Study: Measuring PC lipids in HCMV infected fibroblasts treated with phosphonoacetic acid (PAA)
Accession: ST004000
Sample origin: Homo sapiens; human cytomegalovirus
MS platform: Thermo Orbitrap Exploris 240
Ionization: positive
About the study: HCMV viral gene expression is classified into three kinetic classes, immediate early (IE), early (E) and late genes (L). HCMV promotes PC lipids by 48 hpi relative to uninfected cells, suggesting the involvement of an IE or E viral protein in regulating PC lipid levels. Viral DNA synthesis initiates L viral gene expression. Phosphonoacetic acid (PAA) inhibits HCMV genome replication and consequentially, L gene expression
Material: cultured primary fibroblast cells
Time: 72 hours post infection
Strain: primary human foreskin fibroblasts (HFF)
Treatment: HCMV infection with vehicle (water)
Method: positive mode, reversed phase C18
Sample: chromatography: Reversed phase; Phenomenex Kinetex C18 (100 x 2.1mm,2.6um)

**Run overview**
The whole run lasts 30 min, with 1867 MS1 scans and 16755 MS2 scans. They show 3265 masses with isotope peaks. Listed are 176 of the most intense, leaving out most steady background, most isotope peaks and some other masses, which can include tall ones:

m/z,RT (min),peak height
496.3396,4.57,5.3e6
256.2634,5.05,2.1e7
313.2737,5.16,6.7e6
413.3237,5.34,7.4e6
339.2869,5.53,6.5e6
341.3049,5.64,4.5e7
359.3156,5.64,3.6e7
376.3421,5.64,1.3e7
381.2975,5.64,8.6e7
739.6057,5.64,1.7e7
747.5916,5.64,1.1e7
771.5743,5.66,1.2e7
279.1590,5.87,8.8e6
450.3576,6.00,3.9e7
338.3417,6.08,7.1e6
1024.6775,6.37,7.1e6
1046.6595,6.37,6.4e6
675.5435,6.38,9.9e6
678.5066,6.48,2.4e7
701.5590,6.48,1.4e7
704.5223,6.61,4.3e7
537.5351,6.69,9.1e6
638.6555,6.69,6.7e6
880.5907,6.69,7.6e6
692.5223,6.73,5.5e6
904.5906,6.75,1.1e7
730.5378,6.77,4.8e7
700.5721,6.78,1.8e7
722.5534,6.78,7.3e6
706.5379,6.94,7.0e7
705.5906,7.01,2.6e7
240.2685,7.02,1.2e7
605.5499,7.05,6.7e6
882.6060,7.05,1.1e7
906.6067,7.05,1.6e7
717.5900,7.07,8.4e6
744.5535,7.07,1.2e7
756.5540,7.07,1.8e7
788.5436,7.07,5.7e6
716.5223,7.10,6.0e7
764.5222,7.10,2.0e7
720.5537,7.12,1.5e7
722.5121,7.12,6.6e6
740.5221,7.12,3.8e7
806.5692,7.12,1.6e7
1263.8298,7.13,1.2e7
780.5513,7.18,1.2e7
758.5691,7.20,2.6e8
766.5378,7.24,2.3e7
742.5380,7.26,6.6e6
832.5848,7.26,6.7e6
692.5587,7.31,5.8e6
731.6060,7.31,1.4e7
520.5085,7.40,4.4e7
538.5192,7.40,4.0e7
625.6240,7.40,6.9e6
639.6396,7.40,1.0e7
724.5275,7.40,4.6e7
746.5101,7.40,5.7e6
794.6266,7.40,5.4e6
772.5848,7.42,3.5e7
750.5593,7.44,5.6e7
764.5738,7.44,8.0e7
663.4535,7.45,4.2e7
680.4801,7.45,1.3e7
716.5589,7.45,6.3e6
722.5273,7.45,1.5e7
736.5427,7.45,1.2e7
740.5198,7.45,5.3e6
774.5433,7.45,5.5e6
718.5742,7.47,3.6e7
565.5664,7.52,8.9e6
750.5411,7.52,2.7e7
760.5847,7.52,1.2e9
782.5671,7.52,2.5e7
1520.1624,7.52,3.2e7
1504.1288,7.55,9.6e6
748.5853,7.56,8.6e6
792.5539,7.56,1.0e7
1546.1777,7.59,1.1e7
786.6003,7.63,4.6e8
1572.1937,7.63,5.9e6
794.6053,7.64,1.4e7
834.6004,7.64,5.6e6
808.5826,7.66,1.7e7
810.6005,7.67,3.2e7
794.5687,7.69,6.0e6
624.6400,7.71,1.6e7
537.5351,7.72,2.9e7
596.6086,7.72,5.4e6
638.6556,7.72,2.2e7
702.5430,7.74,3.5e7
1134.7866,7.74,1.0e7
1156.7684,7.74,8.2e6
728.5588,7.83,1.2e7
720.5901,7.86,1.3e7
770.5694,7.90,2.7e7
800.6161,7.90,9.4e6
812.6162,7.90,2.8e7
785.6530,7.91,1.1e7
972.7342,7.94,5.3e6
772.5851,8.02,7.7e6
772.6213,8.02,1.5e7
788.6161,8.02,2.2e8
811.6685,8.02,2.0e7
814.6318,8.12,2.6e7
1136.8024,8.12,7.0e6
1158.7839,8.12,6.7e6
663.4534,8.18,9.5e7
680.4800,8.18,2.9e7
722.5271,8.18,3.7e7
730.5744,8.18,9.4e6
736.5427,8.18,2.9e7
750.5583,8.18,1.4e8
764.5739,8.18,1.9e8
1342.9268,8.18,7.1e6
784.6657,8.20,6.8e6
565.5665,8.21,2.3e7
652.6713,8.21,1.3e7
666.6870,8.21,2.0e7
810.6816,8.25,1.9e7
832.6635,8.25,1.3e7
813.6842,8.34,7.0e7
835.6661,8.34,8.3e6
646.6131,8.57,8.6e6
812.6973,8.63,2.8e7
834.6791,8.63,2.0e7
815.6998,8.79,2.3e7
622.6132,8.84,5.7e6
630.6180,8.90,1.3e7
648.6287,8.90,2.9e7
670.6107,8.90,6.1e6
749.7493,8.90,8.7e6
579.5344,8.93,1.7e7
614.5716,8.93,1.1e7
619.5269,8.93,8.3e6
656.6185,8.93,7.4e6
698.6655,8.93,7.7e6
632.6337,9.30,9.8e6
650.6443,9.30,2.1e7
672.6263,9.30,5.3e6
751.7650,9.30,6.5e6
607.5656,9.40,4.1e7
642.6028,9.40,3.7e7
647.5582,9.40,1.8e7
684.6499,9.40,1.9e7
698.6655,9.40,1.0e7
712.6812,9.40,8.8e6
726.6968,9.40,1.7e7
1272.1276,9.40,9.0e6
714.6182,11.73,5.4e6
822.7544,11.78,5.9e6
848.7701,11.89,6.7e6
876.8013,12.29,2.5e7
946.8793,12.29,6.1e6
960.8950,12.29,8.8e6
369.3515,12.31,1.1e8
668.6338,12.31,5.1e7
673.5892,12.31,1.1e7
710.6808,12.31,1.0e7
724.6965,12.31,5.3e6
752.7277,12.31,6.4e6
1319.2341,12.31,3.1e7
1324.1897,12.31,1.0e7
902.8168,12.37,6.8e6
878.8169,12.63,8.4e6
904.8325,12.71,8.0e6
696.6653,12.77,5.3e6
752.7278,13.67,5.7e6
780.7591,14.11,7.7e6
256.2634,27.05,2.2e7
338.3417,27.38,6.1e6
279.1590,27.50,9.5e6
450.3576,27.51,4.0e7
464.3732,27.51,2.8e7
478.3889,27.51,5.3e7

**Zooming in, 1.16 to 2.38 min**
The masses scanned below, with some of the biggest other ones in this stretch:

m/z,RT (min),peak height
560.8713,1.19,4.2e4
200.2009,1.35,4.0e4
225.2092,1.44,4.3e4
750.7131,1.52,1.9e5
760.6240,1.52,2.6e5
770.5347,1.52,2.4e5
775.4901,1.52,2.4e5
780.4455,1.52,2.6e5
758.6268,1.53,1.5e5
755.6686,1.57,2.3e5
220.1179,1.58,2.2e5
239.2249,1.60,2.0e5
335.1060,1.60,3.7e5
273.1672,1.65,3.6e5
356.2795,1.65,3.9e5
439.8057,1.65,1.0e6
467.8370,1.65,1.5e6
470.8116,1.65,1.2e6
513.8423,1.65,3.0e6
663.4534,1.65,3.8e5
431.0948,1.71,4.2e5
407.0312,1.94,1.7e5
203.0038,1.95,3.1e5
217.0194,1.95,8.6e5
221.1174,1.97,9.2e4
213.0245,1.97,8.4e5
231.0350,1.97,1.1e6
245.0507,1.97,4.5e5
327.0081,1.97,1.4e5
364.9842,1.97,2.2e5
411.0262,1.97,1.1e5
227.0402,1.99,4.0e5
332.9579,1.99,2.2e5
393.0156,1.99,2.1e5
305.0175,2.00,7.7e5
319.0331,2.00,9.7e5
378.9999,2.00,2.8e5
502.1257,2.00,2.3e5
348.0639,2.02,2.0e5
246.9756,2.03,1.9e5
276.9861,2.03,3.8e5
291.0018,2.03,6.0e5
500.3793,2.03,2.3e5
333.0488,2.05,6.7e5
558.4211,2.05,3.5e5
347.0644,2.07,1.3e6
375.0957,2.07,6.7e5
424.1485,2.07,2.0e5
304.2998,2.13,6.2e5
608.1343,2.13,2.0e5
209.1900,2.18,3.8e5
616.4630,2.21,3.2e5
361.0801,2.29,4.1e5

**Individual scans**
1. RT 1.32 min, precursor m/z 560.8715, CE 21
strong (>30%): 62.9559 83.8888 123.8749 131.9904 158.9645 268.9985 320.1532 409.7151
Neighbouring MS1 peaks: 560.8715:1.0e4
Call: Likely inorganic or metal-containing ion.

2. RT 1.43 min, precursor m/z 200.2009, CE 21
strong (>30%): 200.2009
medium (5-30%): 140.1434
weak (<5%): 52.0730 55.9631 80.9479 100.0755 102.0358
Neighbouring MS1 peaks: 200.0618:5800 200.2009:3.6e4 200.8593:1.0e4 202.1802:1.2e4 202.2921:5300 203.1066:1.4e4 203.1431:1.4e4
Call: Likely formula C12H25NO ([M+H]+, ion C12H26NO+).
Peak formulas, by exact mass: 100.0755 C5H10NO+; 140.1434 C9H18N+ loss of C3H8O; 200.2009 C12H26NO+ (precursor)

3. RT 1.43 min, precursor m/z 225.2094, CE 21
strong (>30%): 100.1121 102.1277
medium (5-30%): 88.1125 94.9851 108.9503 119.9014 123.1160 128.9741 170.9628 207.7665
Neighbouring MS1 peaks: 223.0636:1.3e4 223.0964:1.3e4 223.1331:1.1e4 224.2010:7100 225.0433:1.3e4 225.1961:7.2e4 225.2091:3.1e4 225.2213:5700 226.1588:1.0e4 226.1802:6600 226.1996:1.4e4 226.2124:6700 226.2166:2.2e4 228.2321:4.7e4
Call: No confident match or formula. The spectrum may be mixed.

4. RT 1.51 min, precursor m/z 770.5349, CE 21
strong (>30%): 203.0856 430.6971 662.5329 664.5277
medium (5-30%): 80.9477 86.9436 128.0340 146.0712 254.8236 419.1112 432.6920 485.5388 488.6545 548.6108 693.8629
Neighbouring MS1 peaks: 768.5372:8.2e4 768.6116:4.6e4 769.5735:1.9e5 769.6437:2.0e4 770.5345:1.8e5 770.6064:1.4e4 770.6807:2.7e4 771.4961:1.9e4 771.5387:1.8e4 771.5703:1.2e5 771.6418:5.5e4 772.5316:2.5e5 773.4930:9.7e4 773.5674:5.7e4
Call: Unknown.

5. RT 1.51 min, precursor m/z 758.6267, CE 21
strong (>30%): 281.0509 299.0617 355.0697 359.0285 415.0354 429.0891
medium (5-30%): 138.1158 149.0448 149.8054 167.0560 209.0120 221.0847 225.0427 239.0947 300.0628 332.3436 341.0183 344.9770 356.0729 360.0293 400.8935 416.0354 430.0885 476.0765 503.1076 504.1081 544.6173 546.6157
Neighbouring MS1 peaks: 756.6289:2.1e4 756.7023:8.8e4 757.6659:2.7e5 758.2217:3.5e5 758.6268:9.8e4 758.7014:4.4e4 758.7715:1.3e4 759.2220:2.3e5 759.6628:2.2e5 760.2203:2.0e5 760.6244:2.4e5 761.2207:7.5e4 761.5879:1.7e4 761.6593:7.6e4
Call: Unknown. The spectrum may be mixed.

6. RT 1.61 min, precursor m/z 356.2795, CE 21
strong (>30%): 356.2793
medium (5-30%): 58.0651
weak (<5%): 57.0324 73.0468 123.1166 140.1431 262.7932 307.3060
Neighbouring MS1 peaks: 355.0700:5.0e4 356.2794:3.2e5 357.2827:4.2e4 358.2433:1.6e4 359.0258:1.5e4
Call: Likely formula C20H37NO4 ([M+H]+, ion C20H38NO4+).
Ranked candidates for C20H37NO4 [M+H]+: 11% COC(=O)CCCCCCCCC(=O)OC1CC(C)(C)NC(C)(C)C1 (in silico); 3% CCC(C)(CC(C)(C)C(=O)OC)C(=O)OC1CC(C)(C)NC(C)(C)C1; 86% something else
Peak formulas, by exact mass: 58.0651 C3H8N+; 123.1166 C9H15+; 140.1431 C9H18N+; 356.2793 C20H38NO4+ (precursor)

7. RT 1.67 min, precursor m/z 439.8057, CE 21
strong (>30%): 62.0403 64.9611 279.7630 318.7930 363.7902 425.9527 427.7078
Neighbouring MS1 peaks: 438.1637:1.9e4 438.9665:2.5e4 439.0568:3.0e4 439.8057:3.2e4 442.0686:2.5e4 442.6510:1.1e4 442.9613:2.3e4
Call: Likely inorganic or metal-containing ion.

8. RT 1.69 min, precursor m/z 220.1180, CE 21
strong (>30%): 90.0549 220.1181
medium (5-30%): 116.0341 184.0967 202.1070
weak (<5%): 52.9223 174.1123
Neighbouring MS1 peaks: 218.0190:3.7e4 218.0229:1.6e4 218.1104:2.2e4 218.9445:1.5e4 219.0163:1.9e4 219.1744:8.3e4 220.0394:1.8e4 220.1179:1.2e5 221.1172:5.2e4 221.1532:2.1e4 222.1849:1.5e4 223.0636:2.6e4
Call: [M+H]+, C9H17NO5, CC(C)(CO)C(O)C(=O)NCCC(=O)O, pantothenic acid [level 2].
Peak formulas, by exact mass: 90.0549 C3H8NO2+; 116.0341 C4H6NO3+ (*C(=O)NCCC(=O)O); 174.1123 C8H16NO3+ loss of CH2O2; 184.0967 C9H14NO3+ loss of 2 H2O; 202.1070 C9H16NO4+ loss of H2O; 220.1181 C9H18NO5+ (precursor)

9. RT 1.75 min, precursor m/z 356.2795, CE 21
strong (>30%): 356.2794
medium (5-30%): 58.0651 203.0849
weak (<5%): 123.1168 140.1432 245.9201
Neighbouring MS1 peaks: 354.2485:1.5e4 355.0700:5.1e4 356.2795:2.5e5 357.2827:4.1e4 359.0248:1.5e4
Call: Likely formula C20H37NO4 ([M+H]+, ion C20H38NO4+).
Ranked candidates for C20H37NO4 [M+H]+: 4% CCC(C)(CC(C)(C)C(=O)OC)C(=O)OC1CC(C)(C)NC(C)(C)C1; 4% CN1CCC(OC(=O)CCCCCCCCC(=O)O)C(C)(C)C1(C)C; 3% CCCCCCCC(C(=O)OC)C(=O)OC1CC(C)(C)NC(C)(C)C1; 3% CC1(C)CC(OC(=O)CCCCCCCCCC(=O)O)CC(C)(C)N1 (in silico); 86% something else
Peak formulas, by exact mass: 58.0651 C3H8N+; 123.1168 C9H15+; 140.1432 C9H18N+; 356.2794 C20H38NO4+ (precursor)

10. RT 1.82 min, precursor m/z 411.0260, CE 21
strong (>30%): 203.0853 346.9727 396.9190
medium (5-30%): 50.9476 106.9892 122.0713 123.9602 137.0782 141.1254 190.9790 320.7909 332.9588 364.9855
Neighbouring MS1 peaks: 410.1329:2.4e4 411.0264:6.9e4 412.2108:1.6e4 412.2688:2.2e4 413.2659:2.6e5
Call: Likely inorganic or metal-containing ion.

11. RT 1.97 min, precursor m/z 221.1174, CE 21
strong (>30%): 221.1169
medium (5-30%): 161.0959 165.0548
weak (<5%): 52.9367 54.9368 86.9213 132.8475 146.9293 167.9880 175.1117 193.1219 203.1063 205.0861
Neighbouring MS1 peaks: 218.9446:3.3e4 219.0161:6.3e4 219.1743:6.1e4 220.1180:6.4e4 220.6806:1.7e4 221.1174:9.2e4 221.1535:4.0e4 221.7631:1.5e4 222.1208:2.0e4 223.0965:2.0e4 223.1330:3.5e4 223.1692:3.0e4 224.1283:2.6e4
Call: Ion formula C13H17O3+; adduct and structure open.
Peak formulas, by exact mass: 161.0959 C11H13O+ loss of C2H4O2; 165.0548 C9H9O3+ loss of C4H8; 175.1117 C12H15O+ loss of CH2O2; 193.1219 C12H17O2+ loss of CO; 203.1063 C13H15O2+ loss of H2O; 205.0861 C12H13O3+ loss of CH4; 221.1169 C13H17O3+ (precursor)

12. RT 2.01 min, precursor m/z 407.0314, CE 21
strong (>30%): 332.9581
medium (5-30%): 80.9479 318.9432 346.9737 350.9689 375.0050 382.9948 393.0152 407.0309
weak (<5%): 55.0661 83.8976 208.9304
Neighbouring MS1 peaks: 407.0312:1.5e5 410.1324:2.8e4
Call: Likely inorganic or metal-containing ion.

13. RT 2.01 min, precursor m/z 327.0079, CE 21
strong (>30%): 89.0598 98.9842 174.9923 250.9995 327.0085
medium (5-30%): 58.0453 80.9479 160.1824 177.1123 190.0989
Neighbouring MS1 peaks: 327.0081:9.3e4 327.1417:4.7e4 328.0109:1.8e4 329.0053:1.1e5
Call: Best ion formula, uncertain: C9H19Cl3O4P+.

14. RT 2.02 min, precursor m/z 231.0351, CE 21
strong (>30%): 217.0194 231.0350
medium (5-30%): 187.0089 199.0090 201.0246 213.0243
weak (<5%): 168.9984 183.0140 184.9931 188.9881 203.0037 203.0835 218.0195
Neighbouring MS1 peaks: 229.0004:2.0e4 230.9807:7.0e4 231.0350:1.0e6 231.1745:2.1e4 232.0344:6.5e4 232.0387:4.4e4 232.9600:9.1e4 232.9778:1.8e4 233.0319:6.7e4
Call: Likely metal adduct ion.

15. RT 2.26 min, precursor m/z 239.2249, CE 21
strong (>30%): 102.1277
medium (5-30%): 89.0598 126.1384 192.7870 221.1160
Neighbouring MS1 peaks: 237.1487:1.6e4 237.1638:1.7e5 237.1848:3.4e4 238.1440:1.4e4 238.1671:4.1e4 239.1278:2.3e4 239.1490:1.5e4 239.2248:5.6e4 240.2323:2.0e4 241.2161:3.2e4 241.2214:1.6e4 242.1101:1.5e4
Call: Unknown.

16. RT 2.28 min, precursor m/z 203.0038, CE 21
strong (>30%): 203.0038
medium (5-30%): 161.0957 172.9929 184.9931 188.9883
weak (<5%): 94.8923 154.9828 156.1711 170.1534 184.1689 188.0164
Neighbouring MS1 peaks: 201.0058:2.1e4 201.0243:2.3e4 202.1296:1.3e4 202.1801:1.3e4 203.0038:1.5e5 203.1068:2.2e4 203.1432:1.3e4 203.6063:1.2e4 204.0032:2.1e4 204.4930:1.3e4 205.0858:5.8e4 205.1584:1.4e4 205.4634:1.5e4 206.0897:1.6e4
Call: Ranked ion formulas (unconfirmed): C7H8ClN2OS+ 0.60; C6H8N2O2PS+ 0.17. If right, neutral C7H7ClN2OS, [M+H]+. Under C7H8ClN2OS+: assigned product ions: 188.9883 C6H6ClN2OS+, 184.9931 C7H6ClN2S+, 172.9929 C6H6ClN2S+. Losses from the precursor: H2O to 184.9931, CH2O to 172.9929.

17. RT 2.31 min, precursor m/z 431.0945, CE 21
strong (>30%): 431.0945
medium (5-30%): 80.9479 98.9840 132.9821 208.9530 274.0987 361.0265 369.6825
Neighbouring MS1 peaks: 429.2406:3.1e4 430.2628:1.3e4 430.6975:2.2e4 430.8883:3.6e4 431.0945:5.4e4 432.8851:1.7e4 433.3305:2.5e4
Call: Likely inorganic or metal-containing ion. The spectrum may be mixed.

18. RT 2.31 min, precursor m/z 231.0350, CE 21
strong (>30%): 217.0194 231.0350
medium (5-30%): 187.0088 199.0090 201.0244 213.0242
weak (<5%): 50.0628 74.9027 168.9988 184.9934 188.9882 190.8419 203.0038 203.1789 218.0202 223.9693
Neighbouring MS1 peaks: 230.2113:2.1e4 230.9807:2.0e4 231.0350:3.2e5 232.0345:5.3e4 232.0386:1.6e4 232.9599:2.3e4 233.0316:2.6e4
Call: Likely metal adduct ion.

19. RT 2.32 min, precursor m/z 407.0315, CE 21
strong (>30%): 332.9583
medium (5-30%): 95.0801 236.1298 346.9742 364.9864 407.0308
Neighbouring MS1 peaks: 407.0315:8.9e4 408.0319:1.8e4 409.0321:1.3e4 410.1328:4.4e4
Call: Likely inorganic or metal-containing ion.

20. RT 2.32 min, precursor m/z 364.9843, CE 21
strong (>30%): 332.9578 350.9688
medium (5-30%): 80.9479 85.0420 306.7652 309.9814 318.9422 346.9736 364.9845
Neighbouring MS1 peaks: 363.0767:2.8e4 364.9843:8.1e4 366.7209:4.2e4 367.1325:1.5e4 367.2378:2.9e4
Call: Likely inorganic or metal-containing ion.

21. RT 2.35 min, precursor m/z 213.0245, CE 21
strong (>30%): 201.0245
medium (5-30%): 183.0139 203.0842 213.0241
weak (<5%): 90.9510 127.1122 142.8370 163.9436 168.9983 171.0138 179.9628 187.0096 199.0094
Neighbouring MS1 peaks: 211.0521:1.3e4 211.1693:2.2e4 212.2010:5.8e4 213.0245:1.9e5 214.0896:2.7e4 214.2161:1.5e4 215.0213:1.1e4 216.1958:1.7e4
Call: Ranked ion formulas (unconfirmed): C6H13O4S2+ 0.47; C9H10ClN2S+ 0.25. Losses from the precursor: CH2O to 183.0139.

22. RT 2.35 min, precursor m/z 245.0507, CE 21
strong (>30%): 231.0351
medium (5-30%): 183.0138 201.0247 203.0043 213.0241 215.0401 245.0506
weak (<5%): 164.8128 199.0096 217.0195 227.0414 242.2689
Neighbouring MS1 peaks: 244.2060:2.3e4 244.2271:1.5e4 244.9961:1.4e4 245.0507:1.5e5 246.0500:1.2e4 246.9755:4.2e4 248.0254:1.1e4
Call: Ranked ion formulas (unconfirmed): C10H14ClN2OS+ 0.72; C9H14N2O2PS+ 0.26. If right, neutral C10H13ClN2OS, [M+H]+. Under C10H14ClN2OS+: peaks explained: 231.0351 C9H12ClN2OS+, 215.0401 C9H12ClN2S+, 213.0241 C9H10ClN2S+, 203.0043 C7H8ClN2OS+, 201.0247 C8H10ClN2S+. Losses from the precursor: CH4O to 213.0241.

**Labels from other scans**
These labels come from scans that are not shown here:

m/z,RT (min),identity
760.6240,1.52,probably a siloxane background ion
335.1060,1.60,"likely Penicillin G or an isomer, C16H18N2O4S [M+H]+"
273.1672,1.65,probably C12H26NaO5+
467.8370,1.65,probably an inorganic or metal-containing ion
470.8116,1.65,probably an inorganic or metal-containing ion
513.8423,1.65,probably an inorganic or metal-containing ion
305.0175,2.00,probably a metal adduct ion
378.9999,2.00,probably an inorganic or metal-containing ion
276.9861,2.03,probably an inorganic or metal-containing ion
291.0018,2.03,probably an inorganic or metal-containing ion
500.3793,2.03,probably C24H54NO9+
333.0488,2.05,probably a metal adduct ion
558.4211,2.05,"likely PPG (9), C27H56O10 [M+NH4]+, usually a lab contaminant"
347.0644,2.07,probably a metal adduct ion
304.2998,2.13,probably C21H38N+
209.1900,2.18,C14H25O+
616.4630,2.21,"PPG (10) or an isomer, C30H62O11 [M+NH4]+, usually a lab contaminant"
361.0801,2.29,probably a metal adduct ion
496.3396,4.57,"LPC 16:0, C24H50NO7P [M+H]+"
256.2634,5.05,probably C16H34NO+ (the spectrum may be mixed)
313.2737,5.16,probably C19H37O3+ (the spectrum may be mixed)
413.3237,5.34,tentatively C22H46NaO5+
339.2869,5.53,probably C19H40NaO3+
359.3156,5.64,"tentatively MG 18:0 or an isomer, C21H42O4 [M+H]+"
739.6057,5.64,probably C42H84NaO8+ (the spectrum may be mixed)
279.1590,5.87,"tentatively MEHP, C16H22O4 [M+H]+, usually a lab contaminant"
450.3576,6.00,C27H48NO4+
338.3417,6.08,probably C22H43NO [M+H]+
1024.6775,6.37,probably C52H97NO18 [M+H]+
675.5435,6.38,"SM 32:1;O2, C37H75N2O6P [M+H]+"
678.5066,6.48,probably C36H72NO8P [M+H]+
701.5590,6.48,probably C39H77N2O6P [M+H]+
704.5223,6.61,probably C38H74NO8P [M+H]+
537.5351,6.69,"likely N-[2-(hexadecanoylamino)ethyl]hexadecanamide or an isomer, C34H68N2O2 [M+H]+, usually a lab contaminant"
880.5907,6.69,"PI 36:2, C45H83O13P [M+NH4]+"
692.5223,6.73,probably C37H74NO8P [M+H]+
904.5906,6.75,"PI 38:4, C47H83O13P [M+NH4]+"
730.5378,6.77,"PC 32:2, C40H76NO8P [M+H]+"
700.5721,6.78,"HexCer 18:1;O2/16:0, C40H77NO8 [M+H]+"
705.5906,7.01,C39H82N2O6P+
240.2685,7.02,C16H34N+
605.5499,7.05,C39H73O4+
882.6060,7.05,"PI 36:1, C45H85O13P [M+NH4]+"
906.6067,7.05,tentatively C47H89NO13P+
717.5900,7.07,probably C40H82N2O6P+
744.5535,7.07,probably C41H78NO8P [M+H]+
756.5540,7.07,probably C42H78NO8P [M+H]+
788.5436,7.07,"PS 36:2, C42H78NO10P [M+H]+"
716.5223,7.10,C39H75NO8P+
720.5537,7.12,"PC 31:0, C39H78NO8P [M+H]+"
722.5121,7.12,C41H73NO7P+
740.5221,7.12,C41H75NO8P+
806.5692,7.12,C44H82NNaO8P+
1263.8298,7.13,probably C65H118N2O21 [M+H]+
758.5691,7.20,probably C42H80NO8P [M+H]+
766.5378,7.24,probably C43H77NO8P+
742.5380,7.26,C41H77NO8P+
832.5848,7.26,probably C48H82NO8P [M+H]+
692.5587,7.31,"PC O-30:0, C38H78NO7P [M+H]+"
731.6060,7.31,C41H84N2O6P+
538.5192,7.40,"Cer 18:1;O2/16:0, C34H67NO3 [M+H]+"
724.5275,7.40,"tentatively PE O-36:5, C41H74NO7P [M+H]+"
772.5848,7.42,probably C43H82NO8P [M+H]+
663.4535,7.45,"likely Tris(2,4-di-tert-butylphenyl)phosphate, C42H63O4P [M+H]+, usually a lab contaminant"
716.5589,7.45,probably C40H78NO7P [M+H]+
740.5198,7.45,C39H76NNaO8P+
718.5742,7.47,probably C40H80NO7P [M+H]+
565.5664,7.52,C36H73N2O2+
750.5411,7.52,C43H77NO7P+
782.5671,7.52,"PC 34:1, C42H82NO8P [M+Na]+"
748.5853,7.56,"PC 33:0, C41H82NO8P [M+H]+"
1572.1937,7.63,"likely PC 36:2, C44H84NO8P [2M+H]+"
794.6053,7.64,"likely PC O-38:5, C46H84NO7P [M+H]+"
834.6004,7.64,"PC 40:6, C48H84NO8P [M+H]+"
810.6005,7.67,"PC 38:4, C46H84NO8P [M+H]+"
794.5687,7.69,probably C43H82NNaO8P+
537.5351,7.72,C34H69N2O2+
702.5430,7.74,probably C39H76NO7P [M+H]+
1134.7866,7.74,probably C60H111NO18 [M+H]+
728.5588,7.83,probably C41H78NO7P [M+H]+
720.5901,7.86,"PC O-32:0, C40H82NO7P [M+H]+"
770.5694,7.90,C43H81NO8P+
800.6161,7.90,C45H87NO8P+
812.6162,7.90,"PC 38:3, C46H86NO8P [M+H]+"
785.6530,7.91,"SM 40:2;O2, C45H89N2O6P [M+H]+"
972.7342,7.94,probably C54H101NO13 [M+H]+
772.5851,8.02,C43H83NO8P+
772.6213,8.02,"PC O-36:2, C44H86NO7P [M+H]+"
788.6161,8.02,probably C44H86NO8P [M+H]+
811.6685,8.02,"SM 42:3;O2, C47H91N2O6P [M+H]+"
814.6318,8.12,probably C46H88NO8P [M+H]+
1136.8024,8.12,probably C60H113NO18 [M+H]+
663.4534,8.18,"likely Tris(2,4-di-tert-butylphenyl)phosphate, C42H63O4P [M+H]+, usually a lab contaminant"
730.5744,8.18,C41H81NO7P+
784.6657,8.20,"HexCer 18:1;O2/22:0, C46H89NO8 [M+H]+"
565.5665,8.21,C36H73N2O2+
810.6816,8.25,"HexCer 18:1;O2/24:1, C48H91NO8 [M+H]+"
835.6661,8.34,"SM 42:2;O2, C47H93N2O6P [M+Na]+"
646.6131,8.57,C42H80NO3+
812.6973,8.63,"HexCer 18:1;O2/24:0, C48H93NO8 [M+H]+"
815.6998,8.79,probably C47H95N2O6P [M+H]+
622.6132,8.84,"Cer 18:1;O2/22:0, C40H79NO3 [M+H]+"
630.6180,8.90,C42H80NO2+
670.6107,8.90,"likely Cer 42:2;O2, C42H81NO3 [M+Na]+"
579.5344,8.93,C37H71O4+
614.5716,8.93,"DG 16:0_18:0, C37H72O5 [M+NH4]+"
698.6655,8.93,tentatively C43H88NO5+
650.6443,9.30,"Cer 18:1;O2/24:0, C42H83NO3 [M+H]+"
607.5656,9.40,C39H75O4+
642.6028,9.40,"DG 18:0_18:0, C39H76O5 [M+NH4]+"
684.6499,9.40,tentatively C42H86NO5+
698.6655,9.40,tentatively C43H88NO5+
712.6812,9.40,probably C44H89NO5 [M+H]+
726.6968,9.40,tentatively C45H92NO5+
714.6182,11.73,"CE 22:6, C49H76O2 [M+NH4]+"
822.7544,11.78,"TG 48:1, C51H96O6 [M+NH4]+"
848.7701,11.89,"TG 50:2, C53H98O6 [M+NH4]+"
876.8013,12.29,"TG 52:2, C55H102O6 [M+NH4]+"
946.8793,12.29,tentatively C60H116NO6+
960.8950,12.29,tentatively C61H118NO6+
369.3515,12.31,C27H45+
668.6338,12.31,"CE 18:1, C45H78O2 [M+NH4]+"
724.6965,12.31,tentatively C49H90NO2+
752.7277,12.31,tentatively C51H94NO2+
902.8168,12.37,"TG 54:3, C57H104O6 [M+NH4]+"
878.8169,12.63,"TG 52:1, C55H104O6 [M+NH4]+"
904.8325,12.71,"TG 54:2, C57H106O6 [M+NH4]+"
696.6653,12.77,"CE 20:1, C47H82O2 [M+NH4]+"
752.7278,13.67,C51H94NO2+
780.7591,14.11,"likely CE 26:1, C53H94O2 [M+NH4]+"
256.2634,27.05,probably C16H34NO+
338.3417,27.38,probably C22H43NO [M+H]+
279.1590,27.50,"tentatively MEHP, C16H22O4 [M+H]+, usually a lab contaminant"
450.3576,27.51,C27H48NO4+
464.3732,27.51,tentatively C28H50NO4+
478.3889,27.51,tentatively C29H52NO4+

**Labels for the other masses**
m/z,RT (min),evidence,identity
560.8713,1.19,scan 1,probably an inorganic or metal-containing ion
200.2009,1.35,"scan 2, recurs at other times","probably C12H25NO [M+H]+ (perhaps background, or a peak's tail)"
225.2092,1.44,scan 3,unknown
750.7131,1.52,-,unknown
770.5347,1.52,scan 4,unknown
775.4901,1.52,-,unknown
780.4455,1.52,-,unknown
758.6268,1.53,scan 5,unknown
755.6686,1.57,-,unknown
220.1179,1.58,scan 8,"putatively pantothenic acid, C9H17NO5 [M+H]+"
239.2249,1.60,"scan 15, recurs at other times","unknown (perhaps background, or a peak's tail)"
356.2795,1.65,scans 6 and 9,probably C20H37NO4 [M+H]+
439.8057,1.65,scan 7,probably an inorganic or metal-containing ion
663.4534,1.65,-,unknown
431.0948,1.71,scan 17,probably an inorganic or metal-containing ion
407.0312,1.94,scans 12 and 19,probably an inorganic or metal-containing ion
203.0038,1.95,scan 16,unknown
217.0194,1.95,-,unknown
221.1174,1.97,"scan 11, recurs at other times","C13H17O3+ (perhaps background, or a peak's tail)"
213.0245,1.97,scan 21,unknown
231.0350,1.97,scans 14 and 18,probably a metal adduct ion
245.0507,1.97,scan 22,unknown
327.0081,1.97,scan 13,tentatively C9H19Cl3O4P+
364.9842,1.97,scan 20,probably an inorganic or metal-containing ion
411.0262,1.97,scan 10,probably an inorganic or metal-containing ion
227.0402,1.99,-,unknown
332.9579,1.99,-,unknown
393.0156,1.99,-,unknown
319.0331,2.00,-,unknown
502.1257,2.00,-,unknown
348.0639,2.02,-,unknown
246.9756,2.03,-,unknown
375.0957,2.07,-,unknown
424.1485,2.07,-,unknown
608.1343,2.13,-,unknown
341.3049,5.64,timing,probably [M+H-H2O]+ of the molecule that gives 359.3156 (tentatively MG 18:0 or an isomer)
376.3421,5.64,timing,probably [M+NH4]+ of the molecule that gives 359.3156 (tentatively MG 18:0 or an isomer)
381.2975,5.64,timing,probably [M+Na]+ of the molecule that gives 359.3156 (tentatively MG 18:0 or an isomer)
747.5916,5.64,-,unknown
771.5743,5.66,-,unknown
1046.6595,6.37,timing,probably [M+Na]+ of the molecule that gives 1024.6775 (C52H97NO18)
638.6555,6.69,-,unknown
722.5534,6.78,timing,probably [M+Na]+ of the molecule that gives 700.5721 (HexCer 18:1;O2/16:0)
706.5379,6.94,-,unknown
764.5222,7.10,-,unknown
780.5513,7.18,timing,probably [M+Na]+ of the molecule that gives 758.5691 (C42H80NO8P)
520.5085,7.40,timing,probably [M+H-H2O]+ of the molecule that gives 538.5192 (Cer 18:1;O2/16:0)
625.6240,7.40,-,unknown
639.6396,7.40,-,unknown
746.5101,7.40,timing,probably [M+Na]+ of the molecule that gives 724.5275 (tentatively PE O-36:5)
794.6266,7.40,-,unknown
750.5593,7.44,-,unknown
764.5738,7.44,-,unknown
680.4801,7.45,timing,"probably [M+NH4]+ of the molecule that gives 663.4535 (likely Tris(2,4-di-tert-butylphenyl)phosphate), usually a lab contaminant"
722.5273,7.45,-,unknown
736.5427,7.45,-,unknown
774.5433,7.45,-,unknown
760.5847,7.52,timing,probably [M+H]+ of the molecule that gives 782.5671 (PC 34:1)
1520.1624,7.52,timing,probably [2M+H]+ of the molecule that gives 782.5671 (PC 34:1)
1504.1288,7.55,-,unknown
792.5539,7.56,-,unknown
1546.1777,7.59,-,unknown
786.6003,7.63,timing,probably [M+H]+ of the molecule that gives 1572.1937 (likely PC 36:2)
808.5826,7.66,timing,probably [M+Na]+ of the molecule that gives 1572.1937 (likely PC 36:2)
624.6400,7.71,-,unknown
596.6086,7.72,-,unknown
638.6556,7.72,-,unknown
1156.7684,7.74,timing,probably [M+Na]+ of the molecule that gives 1134.7866 (C60H111NO18)
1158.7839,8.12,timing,probably [M+Na]+ of the molecule that gives 1136.8024 (C60H113NO18)
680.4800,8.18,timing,"probably [M+NH4]+ of the molecule that gives 663.4534 (likely Tris(2,4-di-tert-butylphenyl)phosphate), usually a lab contaminant"
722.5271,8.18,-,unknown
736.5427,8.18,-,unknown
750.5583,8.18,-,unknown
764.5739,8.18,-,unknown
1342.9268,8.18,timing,"probably [2M+NH4]+ of the molecule that gives 663.4534 (likely Tris(2,4-di-tert-butylphenyl)phosphate), usually a lab contaminant"
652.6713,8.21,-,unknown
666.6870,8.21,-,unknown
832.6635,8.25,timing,probably [M+Na]+ of the molecule that gives 810.6816 (HexCer 18:1;O2/24:1)
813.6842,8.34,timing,probably [M+H]+ of the molecule that gives 835.6661 (SM 42:2;O2)
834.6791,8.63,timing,probably [M+Na]+ of the molecule that gives 812.6973 (HexCer 18:1;O2/24:0)
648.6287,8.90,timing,probably [M+H]+ of the molecule that gives 670.6107 (likely Cer 42:2;O2)
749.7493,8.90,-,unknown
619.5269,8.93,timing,probably [M+Na]+ of the molecule that gives 614.5716 (DG 16:0_18:0)
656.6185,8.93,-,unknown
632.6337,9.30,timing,probably [M+H-H2O]+ of the molecule that gives 650.6443 (Cer 18:1;O2/24:0)
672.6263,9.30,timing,probably [M+Na]+ of the molecule that gives 650.6443 (Cer 18:1;O2/24:0)
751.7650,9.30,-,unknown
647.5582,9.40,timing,probably [M+Na]+ of the molecule that gives 642.6028 (DG 18:0_18:0)
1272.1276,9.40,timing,probably [2M+Na]+ of the molecule that gives 642.6028 (DG 18:0_18:0)
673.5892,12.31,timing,probably [M+Na]+ of the molecule that gives 668.6338 (CE 18:1)
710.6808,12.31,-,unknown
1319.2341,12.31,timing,probably [2M+NH4]+ of the molecule that gives 668.6338 (CE 18:1)
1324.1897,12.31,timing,probably [2M+Na]+ of the molecule that gives 668.6338 (CE 18:1)

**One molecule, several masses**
- At 5.64 min, 4 masses probably come from one molecule, tentatively MG 18:0 or an isomer (C21H42O4): 359.3156 [M+H]+, 381.2975 [M+Na]+, 376.3421 [M+NH4]+ and 341.3049 [M+H-H2O]+.
- At 6.37 min, 2 masses probably come from one molecule, C52H97NO18: 1024.6775 [M+H]+ and 1046.6595 [M+Na]+.
- At 6.78 min, 2 masses probably come from one molecule, HexCer 18:1;O2/16:0 (C40H77NO8): 700.5721 [M+H]+ and 722.5534 [M+Na]+.
- At 7.20 min, 2 masses probably come from one molecule, C42H80NO8P: 758.5691 [M+H]+ and 780.5513 [M+Na]+.
- At 7.40 min, 2 masses probably come from one molecule, Cer 18:1;O2/16:0 (C34H67NO3): 538.5192 [M+H]+ and 520.5085 [M+H-H2O]+.
- At 7.40 min, 2 masses probably come from one molecule, tentatively PE O-36:5 (C41H74NO7P): 724.5275 [M+H]+ and 746.5101 [M+Na]+.
- At 7.45 min, 2 masses probably come from one molecule, likely Tris(2,4-di-tert-butylphenyl)phosphate (C42H63O4P), usually a lab contaminant: 663.4535 [M+H]+ and 680.4801 [M+NH4]+.
- At 7.52 min, 3 masses probably come from one molecule, PC 34:1 (C42H82NO8P): 782.5671 [M+Na]+, 760.5847 [M+H]+ and 1520.1624 [2M+H]+.
- At 7.63 min, 3 masses probably come from one molecule, likely PC 36:2 (C44H84NO8P): 1572.1937 [2M+H]+, 786.6003 [M+H]+ and 808.5826 [M+Na]+.
- At 7.74 min, 2 masses probably come from one molecule, C60H111NO18: 1134.7866 [M+H]+ and 1156.7684 [M+Na]+.
- At 8.12 min, 2 masses probably come from one molecule, C60H113NO18: 1136.8024 [M+H]+ and 1158.7839 [M+Na]+.
- At 8.18 min, 3 masses probably come from one molecule, likely Tris(2,4-di-tert-butylphenyl)phosphate (C42H63O4P), usually a lab contaminant: 663.4534 [M+H]+, 680.4800 [M+NH4]+ and 1342.9268 [2M+NH4]+.
- At 8.25 min, 2 masses probably come from one molecule, HexCer 18:1;O2/24:1 (C48H91NO8): 810.6816 [M+H]+ and 832.6635 [M+Na]+.
- At 8.34 min, 2 masses probably come from one molecule, SM 42:2;O2 (C47H93N2O6P): 835.6661 [M+Na]+ and 813.6842 [M+H]+.
- At 8.63 min, 2 masses probably come from one molecule, HexCer 18:1;O2/24:0 (C48H93NO8): 812.6973 [M+H]+ and 834.6791 [M+Na]+.
- At 8.90 min, 2 masses probably come from one molecule, likely Cer 42:2;O2 (C42H81NO3): 670.6107 [M+Na]+ and 648.6287 [M+H]+.
- At 8.93 min, 2 masses probably come from one molecule, DG 16:0_18:0 (C37H72O5): 614.5716 [M+NH4]+ and 619.5269 [M+Na]+.
- At 9.30 min, 3 masses probably come from one molecule, Cer 18:1;O2/24:0 (C42H83NO3): 650.6443 [M+H]+, 672.6263 [M+Na]+ and 632.6337 [M+H-H2O]+.
- At 9.40 min, 3 masses probably come from one molecule, DG 18:0_18:0 (C39H76O5): 642.6028 [M+NH4]+, 647.5582 [M+Na]+ and 1272.1276 [2M+Na]+.
- At 12.31 min, 4 masses probably come from one molecule, CE 18:1 (C45H78O2): 668.6338 [M+NH4]+, 673.5892 [M+Na]+, 1324.1897 [2M+Na]+ and 1319.2341 [2M+NH4]+.